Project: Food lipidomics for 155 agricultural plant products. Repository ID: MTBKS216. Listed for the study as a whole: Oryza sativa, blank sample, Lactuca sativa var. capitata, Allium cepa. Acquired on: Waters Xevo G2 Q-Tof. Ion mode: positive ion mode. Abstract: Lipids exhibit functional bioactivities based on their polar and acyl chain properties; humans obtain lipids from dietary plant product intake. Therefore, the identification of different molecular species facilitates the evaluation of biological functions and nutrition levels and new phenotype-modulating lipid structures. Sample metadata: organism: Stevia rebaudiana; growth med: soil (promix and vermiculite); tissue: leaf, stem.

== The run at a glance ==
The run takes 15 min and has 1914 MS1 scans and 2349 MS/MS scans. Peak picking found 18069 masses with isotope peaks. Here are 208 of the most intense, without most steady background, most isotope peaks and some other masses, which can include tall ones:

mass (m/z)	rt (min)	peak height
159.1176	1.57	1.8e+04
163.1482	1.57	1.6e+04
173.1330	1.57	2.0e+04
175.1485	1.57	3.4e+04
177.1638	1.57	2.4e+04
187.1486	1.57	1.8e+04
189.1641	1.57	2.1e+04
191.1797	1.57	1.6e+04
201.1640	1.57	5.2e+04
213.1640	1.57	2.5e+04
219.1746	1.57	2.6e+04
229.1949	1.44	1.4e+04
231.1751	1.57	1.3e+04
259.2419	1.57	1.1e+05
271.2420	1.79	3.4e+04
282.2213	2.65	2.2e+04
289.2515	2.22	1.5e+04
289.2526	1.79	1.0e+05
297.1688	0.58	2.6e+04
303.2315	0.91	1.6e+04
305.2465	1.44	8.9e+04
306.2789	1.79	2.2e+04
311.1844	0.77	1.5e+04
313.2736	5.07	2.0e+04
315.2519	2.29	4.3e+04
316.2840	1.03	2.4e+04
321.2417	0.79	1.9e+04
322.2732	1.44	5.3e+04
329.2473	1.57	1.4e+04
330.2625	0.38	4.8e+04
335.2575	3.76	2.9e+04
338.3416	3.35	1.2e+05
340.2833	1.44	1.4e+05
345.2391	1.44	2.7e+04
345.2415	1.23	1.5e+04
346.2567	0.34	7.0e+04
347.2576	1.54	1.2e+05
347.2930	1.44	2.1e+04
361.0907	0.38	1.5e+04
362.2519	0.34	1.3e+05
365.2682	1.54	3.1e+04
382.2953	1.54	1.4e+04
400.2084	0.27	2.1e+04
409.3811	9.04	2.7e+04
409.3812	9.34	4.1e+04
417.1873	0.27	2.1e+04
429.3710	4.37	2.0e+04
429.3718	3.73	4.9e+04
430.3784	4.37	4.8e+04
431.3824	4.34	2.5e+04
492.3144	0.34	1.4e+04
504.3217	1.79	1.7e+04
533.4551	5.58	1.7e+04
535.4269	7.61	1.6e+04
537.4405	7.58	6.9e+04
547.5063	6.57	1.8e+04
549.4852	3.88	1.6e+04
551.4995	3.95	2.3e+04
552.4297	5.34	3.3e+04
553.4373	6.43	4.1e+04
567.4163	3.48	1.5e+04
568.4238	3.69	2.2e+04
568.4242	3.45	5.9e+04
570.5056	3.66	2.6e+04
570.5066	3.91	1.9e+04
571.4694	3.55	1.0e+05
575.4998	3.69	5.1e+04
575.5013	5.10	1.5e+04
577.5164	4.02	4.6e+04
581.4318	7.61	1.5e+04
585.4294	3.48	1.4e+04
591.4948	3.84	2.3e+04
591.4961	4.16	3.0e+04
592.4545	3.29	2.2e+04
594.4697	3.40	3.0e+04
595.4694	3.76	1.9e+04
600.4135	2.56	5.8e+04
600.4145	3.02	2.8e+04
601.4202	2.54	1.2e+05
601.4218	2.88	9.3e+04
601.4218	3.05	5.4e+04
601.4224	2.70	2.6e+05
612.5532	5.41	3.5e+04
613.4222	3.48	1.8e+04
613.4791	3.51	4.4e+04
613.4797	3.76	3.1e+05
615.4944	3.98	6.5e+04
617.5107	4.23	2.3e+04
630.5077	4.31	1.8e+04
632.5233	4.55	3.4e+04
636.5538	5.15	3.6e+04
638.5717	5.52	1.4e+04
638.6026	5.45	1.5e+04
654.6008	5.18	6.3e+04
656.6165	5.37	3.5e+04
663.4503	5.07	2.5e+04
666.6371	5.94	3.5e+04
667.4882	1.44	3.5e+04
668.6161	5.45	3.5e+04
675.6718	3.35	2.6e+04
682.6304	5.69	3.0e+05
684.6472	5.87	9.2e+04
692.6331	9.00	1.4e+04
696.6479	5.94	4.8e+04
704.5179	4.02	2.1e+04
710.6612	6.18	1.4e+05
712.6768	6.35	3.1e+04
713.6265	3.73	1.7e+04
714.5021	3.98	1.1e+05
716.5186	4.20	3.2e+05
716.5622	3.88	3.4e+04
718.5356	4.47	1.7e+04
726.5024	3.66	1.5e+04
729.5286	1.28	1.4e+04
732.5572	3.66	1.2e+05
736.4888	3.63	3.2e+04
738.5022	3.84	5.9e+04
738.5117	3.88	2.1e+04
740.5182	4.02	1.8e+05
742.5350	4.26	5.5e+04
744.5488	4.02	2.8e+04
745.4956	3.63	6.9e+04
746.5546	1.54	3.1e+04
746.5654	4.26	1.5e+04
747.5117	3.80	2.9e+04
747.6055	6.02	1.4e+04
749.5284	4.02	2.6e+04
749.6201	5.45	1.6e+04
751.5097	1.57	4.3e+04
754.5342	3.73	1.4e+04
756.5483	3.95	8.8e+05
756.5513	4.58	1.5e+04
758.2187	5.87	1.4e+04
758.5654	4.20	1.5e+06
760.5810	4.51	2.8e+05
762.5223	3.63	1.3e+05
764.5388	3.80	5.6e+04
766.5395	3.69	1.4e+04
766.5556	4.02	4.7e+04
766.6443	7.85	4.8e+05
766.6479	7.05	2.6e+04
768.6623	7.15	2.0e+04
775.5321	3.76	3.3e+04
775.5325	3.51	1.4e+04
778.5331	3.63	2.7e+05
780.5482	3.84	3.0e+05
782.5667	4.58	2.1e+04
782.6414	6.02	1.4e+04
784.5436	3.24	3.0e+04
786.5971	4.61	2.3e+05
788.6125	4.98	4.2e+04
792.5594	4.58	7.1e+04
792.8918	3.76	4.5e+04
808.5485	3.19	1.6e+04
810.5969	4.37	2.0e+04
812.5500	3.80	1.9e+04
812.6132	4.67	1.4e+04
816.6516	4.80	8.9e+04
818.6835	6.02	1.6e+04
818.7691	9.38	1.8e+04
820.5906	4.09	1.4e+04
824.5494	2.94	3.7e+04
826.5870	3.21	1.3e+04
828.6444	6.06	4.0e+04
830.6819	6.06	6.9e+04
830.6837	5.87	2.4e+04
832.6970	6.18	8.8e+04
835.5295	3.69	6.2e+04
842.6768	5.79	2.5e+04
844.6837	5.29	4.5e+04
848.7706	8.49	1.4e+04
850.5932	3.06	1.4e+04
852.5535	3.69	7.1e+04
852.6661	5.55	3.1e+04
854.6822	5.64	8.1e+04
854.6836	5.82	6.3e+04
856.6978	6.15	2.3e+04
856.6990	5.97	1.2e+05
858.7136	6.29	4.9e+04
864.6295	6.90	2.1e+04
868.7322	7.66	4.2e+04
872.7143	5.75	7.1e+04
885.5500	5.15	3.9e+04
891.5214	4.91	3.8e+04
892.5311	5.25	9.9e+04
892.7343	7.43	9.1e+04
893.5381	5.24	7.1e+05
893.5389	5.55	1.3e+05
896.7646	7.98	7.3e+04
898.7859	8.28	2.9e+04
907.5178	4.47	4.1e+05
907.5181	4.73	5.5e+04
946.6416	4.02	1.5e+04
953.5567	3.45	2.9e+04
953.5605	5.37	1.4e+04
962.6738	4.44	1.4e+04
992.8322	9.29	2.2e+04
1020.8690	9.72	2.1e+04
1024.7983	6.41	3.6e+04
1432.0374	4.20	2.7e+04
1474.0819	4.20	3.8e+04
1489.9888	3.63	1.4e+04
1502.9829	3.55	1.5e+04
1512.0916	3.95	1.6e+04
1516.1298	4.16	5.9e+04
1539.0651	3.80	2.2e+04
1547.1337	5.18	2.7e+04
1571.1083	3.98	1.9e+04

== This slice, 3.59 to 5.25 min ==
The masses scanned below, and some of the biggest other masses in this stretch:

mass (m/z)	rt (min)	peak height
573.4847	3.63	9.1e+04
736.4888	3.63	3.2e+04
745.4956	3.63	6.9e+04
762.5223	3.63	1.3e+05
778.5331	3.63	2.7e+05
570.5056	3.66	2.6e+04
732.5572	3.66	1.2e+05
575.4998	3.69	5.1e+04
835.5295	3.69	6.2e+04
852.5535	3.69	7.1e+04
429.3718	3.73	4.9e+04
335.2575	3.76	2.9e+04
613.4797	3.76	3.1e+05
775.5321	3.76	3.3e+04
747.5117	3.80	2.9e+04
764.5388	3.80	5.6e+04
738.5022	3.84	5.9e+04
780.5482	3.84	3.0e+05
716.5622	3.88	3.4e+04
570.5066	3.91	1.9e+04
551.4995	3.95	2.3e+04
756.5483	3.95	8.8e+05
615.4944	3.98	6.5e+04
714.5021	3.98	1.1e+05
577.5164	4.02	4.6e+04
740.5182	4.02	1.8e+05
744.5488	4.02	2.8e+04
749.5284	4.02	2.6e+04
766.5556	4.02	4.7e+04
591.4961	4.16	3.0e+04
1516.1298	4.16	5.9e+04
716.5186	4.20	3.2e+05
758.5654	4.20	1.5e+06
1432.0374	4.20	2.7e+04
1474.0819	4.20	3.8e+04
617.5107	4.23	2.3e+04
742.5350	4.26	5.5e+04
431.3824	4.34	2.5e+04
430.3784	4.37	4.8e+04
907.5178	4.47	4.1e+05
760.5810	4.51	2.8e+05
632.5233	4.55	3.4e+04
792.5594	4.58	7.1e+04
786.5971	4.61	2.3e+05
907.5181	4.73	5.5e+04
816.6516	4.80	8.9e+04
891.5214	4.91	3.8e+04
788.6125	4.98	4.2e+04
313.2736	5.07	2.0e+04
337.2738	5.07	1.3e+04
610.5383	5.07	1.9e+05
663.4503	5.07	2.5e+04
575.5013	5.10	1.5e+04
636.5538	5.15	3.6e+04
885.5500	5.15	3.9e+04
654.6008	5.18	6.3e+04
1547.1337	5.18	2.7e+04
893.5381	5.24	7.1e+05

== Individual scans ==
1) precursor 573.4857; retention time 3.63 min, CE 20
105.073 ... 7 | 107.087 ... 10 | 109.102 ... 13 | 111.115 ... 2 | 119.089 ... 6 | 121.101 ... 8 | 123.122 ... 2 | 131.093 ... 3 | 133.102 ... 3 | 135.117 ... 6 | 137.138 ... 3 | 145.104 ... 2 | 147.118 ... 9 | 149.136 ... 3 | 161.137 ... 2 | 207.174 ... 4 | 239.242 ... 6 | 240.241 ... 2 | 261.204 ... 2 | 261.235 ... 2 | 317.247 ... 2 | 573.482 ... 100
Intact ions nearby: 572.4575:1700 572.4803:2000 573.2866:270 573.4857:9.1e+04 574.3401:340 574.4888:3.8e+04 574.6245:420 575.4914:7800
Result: Ion formula probably C37H65O4+. This scan alone may not settle the call.

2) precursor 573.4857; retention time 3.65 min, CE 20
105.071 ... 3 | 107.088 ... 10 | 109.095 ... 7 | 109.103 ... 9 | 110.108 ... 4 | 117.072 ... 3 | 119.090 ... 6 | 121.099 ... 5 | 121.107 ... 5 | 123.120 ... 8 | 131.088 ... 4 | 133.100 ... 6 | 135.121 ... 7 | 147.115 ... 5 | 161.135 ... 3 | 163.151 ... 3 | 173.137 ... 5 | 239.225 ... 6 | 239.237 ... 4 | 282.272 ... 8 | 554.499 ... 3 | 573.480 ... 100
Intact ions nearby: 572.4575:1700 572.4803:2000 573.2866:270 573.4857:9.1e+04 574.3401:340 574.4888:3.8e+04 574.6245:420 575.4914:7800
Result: By mass alone: 109.103 C8H13+. No formula scored well. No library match.

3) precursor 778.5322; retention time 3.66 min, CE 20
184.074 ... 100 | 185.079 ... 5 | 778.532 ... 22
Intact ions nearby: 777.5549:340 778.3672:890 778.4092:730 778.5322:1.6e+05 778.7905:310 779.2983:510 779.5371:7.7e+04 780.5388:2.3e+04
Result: Ion C44H77NO8P+, likely [M+H]+ of C44H76NO8P; structure open. Class: Glycerophospholipids.

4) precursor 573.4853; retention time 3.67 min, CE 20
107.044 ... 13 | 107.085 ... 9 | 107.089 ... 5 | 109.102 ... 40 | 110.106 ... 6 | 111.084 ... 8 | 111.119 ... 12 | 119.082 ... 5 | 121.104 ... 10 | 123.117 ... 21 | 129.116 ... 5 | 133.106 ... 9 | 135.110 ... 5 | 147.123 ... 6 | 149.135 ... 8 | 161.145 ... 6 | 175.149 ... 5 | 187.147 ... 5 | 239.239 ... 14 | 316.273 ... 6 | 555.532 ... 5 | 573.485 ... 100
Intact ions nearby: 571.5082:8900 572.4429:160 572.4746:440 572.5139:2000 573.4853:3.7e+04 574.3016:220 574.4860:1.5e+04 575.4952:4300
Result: Ion formula probably C37H65O4+. This scan alone may not settle the call.

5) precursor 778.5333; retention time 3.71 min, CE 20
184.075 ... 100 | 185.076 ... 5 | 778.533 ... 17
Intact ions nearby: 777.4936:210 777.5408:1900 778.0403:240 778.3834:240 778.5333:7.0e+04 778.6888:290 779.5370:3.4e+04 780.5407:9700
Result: Ion C44H77NO8P+, likely [M+H]+ of C44H76NO8P; structure open. Class: Glycerophospholipids.

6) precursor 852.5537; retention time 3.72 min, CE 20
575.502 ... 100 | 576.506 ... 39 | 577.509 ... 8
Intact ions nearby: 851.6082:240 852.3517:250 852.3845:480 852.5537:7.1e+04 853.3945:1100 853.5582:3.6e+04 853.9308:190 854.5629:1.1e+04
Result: Ion formula probably C43H83NO13P+.

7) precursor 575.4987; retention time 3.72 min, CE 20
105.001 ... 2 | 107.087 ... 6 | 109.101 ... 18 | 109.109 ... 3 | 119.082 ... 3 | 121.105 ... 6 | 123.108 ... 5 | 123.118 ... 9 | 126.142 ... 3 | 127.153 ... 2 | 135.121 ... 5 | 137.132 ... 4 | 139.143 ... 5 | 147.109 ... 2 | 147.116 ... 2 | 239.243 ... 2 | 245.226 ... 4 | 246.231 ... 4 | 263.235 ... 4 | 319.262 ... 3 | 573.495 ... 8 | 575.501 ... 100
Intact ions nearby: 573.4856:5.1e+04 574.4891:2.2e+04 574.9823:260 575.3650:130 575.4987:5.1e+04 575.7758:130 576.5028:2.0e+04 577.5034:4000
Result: Appears at about the same time as scan 6, whose fragments include this mass, so it may be a piece broken off in the ion source. Going by this scan only: Ion formula probably C37H67O4+. This scan alone may not settle the call.
Structure candidates for C37H66O4 [M+H]+, most likely first: Montecristin, CCCCCCCCCCCCC=CCCC=CCCC(O)C(O)CCCCCCCCCCC1=CC(C)OC1=O: 10% | not listed: 90%

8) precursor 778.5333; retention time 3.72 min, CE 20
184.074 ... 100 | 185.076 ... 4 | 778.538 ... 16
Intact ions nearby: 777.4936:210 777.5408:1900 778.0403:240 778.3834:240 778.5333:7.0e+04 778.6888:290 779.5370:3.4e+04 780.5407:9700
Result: Ion C44H77NO8P+, likely [M+H]+ of C44H76NO8P; structure open. Class: Glycerophospholipids.

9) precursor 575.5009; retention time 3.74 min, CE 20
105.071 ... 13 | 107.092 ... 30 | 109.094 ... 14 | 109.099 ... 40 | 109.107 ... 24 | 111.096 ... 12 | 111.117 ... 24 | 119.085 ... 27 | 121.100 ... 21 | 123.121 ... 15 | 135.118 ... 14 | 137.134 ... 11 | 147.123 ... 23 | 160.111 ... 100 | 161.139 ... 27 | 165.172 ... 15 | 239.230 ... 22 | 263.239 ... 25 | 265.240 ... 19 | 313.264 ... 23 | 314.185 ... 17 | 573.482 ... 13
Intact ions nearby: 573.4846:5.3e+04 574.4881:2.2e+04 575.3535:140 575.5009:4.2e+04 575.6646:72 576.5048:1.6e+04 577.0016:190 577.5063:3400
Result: Comes out with scan 6, whose fragments include this mass, so it may be a piece formed before the scan. Going by this scan only: Ion formula probably C37H67O4+. This scan alone may not settle the call.

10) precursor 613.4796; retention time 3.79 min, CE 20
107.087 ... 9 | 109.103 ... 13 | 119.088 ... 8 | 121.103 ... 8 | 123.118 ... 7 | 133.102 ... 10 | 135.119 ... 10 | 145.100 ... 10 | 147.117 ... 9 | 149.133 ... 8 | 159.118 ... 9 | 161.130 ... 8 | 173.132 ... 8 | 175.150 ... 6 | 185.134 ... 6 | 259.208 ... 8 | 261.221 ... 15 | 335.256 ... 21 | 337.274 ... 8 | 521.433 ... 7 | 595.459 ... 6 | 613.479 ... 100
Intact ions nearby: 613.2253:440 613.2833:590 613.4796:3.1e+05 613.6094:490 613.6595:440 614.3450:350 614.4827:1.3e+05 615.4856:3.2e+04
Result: Assigned ions: 335.256 C21H35O3+, 261.221 C18H29O+, 159.118 C12H15+, 145.100 C11H13+, 133.102 C10H13+, 107.087 C8H11+. Ion C39H65O5+, likely [M+H]+ of C39H64O5; structure open. Class: Glycerolipids.

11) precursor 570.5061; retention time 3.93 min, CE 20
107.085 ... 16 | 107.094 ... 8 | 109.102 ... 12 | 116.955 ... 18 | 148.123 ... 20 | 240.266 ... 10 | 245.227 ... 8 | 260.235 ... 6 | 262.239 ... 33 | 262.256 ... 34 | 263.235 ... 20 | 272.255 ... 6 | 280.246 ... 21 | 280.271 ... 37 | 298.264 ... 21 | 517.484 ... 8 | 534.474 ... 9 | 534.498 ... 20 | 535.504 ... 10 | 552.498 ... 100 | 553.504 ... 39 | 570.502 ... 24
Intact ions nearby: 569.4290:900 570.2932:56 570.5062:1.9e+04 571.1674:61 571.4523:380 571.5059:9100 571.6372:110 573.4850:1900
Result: Precursor loses H2O to 552.498. Ion formula probably C34H68NO5+. This spectrum alone may not be enough to confirm it.

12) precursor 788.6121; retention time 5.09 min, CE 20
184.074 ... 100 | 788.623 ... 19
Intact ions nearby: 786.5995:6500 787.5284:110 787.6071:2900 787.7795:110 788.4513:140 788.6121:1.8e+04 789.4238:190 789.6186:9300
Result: Ion C44H87NO8P+, likely [M+H]+ of C44H86NO8P; structure open. Class: Glycerophospholipids. This scan alone may not settle the call.

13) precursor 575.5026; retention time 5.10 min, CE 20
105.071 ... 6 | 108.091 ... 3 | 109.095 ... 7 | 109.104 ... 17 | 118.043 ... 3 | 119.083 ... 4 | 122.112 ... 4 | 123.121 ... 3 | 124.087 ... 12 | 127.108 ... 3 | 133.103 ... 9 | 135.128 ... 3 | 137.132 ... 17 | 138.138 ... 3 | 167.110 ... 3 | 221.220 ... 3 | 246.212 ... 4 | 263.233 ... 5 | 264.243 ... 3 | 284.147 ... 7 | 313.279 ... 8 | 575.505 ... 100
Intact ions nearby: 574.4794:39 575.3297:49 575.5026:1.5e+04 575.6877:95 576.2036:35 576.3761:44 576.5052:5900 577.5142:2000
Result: Ion formula probably C37H67O4+. This scan alone may not settle the call.

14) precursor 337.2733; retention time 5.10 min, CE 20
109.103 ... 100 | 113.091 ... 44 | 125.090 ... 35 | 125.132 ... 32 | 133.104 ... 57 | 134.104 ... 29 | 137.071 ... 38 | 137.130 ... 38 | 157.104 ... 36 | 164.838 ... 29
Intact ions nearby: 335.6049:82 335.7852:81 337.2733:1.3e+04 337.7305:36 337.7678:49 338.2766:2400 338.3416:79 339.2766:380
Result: Ion formula probably C21H37O3+. Possibly formed in the source. Some main peaks are unassigned, so the spectrum may be mixed.

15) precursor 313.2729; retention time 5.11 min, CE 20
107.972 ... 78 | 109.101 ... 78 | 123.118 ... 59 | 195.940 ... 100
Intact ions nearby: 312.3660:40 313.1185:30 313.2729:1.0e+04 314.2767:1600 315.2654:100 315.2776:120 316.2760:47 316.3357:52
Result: Ion formula C19H37O3+; adduct and structure open. This scan alone may not settle the call. Some main peaks are unassigned, so the spectrum may be mixed.

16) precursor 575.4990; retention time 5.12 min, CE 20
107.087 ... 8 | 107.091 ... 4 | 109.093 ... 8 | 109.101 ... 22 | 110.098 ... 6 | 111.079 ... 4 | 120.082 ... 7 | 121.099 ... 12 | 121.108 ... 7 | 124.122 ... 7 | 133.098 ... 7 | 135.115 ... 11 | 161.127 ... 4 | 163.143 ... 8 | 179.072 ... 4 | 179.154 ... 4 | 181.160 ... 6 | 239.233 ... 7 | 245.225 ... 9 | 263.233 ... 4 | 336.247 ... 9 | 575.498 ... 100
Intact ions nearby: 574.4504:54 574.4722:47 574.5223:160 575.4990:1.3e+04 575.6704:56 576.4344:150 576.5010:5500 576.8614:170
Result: By mass alone: 163.143 C7H19N2O2+, 110.098 C7H12N+, 107.087 C8H11+. No formula scored well. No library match.

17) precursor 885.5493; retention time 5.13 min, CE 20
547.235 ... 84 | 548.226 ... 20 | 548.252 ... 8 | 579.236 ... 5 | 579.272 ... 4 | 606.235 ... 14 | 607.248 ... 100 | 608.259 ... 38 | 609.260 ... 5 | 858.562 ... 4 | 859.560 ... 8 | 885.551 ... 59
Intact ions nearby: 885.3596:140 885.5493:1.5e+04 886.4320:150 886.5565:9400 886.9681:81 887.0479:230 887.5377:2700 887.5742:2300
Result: Assigned product ions: 548.252 C34H34N3O4+, 547.235 C33H31N4O4+. Ion C55H73N4O6+, likely [M+H]+ of C55H72N4O6; structure open. Class: Tetrapyrroles and derivatives.

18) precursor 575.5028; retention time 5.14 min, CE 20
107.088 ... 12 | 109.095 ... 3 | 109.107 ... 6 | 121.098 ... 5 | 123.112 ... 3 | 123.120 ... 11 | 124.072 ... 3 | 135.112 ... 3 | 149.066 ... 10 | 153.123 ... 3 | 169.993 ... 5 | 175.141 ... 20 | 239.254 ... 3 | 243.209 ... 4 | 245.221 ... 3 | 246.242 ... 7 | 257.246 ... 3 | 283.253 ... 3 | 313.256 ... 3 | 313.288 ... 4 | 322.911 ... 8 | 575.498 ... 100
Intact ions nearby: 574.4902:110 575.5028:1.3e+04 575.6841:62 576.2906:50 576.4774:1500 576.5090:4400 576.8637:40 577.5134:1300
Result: Ion formula probably C37H67O4+. This scan alone may not settle the call.

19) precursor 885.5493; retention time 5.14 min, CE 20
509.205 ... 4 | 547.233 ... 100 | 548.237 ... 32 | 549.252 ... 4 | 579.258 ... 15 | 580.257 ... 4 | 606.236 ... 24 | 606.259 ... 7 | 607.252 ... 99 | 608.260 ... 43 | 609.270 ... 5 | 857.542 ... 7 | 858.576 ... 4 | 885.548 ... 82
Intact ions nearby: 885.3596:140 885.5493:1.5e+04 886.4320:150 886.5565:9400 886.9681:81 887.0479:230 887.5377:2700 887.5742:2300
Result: Peaks explained: 609.270 C35H37N4O6+, 607.252 C35H35N4O6+, 606.259 C36H36N3O6+, 579.258 C34H35N4O5+, 549.252 C33H33N4O4+, 547.233 C33H31N4O4+. Ion C55H73N4O6+, likely [M+H]+ of C55H72N4O6; structure open. Class: Tetrapyrroles and derivatives.

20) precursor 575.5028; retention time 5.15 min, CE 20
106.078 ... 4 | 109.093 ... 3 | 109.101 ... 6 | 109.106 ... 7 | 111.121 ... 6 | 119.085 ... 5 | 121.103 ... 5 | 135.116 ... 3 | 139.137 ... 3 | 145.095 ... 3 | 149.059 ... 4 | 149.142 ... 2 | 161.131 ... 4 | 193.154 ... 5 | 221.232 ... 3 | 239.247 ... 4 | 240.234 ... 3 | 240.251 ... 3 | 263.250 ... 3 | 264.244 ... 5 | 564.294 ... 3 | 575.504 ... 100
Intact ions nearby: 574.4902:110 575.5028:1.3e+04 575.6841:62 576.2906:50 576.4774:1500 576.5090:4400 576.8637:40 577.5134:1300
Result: Ion formula probably C37H67O4+. This scan alone may not settle the call.

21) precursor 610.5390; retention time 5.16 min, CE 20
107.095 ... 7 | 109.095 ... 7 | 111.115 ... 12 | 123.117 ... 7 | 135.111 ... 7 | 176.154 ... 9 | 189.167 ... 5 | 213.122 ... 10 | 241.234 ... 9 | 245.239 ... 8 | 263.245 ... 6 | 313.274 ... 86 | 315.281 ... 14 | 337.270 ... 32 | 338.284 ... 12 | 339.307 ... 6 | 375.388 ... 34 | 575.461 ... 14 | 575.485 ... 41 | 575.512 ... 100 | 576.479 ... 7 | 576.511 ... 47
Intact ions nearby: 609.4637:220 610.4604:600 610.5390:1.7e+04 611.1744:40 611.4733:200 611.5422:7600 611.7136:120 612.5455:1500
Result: Fragments: 313.274 C19H37O3+, 123.117 C9H15+. Ion formula C37H72NO5+; adduct and structure open. Some main peaks are unassigned, so the spectrum may be mixed.

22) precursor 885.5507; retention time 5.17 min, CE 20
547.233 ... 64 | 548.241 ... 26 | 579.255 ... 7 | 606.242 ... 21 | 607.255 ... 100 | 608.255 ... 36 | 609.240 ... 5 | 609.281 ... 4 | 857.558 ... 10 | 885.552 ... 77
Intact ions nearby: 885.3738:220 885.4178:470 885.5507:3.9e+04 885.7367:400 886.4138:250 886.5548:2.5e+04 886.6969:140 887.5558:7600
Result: Precursor loses CO to 857.558. Assigned ions: 857.558 C54H73N4O5+, 607.255 C35H35N4O6+, 548.241 C35H34NO5+, 547.233 C33H31N4O4+. Ion C55H73N4O6+, likely [M+H]+ of C55H72N4O6; structure open. Class: Tetrapyrroles and derivatives.

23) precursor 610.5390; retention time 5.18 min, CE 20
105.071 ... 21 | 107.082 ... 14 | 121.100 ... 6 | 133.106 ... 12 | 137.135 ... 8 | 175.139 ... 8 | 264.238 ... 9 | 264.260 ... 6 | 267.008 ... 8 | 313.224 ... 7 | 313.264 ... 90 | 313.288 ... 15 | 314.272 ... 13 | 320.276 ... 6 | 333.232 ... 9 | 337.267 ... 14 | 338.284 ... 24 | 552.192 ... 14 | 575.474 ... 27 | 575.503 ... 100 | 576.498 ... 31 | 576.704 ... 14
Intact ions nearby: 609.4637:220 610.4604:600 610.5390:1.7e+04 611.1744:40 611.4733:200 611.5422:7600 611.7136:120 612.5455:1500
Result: Precursor loses H2O + NH3 to 575.503. Peaks explained: 576.498 C36H66NO4+, 575.503 C37H67O4+, 105.071 C8H9+. Ion formula probably C37H72NO5+. Class: Glycerolipids.

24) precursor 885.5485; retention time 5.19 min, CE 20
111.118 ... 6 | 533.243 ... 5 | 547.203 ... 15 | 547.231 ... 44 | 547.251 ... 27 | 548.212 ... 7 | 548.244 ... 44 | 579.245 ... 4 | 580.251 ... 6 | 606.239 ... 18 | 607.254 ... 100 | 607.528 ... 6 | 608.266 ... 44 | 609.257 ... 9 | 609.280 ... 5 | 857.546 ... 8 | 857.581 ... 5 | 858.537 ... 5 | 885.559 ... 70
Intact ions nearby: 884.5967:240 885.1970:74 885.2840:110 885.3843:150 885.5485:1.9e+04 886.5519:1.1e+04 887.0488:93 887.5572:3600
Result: Peaks explained: 607.254 C35H35N4O6+, 548.244 C35H34NO5+, 547.231 C33H31N4O4+. Ion C55H73N4O6+, likely [M+H]+ of C55H72N4O6; structure open. Class: Tetrapyrroles and derivatives.

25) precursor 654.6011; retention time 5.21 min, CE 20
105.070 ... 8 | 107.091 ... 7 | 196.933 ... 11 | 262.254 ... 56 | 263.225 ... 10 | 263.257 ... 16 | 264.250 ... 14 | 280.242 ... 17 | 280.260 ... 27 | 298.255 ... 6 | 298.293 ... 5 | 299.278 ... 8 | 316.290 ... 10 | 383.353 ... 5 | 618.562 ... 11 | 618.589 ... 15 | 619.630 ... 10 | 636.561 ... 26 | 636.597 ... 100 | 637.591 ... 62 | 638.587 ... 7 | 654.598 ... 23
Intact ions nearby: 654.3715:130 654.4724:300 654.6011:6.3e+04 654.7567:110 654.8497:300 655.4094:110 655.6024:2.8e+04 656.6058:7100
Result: Precursor loses H2O to 636.597. Assigned product ions: 636.597 C40H78NO4+, 262.254 C18H32N+. Tentatively the lipid Cer 40:1;O4 (C40H79NO5, [M+H]+).

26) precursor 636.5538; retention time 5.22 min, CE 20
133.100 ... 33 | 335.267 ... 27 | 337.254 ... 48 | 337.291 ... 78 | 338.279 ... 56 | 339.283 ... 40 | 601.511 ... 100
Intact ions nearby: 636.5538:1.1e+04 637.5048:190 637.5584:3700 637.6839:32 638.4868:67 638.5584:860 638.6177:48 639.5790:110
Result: Ion formula probably C39H74NO5+.

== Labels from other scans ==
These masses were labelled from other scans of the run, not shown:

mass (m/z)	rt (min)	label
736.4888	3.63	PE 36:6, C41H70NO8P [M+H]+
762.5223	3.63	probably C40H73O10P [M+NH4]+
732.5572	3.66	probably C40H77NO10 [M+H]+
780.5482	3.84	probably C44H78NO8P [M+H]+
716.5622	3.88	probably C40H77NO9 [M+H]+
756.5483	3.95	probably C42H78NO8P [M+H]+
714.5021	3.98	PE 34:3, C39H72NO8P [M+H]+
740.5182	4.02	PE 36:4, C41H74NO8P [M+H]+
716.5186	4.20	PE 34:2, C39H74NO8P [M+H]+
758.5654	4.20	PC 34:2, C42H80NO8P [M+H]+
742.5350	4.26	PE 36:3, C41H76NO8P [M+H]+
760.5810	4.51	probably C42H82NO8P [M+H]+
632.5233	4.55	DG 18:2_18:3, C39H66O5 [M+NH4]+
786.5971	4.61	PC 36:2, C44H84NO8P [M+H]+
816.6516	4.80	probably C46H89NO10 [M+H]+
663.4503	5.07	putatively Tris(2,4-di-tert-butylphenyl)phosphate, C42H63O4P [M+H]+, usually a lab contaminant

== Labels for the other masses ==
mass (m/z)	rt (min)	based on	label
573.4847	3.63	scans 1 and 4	tentatively C37H65O4+
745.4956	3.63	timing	probably [M+H]+ of the molecule that gives 762.5223 (C40H73O10P)
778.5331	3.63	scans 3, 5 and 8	probably C44H76NO8P [M+H]+
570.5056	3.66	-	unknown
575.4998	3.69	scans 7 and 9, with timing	C37H67O4+, probably an in-source fragment of the molecule that gives 852.5535 (tentatively C43H83NO13P+)
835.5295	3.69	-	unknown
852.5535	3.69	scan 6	tentatively C43H83NO13P+
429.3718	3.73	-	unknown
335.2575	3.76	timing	probably an in-source fragment of the molecule that gives 613.4797 (C39H64O5)
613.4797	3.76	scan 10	probably C39H64O5 [M+H]+
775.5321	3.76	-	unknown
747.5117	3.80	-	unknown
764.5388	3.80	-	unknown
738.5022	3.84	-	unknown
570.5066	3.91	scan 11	tentatively C34H68NO5+
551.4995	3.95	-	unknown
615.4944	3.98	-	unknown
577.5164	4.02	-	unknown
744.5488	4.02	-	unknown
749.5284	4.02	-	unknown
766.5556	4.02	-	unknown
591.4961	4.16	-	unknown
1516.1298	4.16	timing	probably [2M+H]+ of the molecule that gives 758.5654 (PC 34:2)
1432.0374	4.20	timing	probably [2M+H]+ of the molecule that gives 716.5186 (PE 34:2)
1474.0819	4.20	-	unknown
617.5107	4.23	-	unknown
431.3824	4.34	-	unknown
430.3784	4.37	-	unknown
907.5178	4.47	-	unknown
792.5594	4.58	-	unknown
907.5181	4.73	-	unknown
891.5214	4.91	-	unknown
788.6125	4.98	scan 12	probably C44H86NO8P [M+H]+
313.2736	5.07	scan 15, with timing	C19H37O3+, probably an in-source fragment of the molecule that gives 610.5383 (C37H72NO5+)
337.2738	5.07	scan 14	tentatively C21H37O3+ (the spectrum may be mixed)
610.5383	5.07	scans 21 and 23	probably C37H72NO5+ (the spectrum may be mixed)
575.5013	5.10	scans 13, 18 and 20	tentatively C37H67O4+
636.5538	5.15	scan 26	tentatively C39H74NO5+
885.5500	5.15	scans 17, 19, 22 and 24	probably C55H72N4O6 [M+H]+
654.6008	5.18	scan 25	tentatively Cer 40:1;O4, C40H79NO5 [M+H]+
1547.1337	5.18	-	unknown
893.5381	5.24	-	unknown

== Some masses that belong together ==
- At 3.63 min, 2 masses probably come from one molecule, C40H73O10P: 762.5223 [M+NH4]+ and 745.4956 [M+H]+.
- At 3.76 min, 2 masses probably come from one molecule, C39H64O5: 613.4797 [M+H]+ and 335.2575 fragment.
- At 4.20 min, 2 masses probably come from one molecule, PC 34:2 (C42H80NO8P): 758.5654 [M+H]+ and 1516.1298 [2M+H]+.
- At 4.20 min, 2 masses probably come from one molecule, PE 34:2 (C39H74NO8P): 716.5186 [M+H]+ and 1432.0374 [2M+H]+.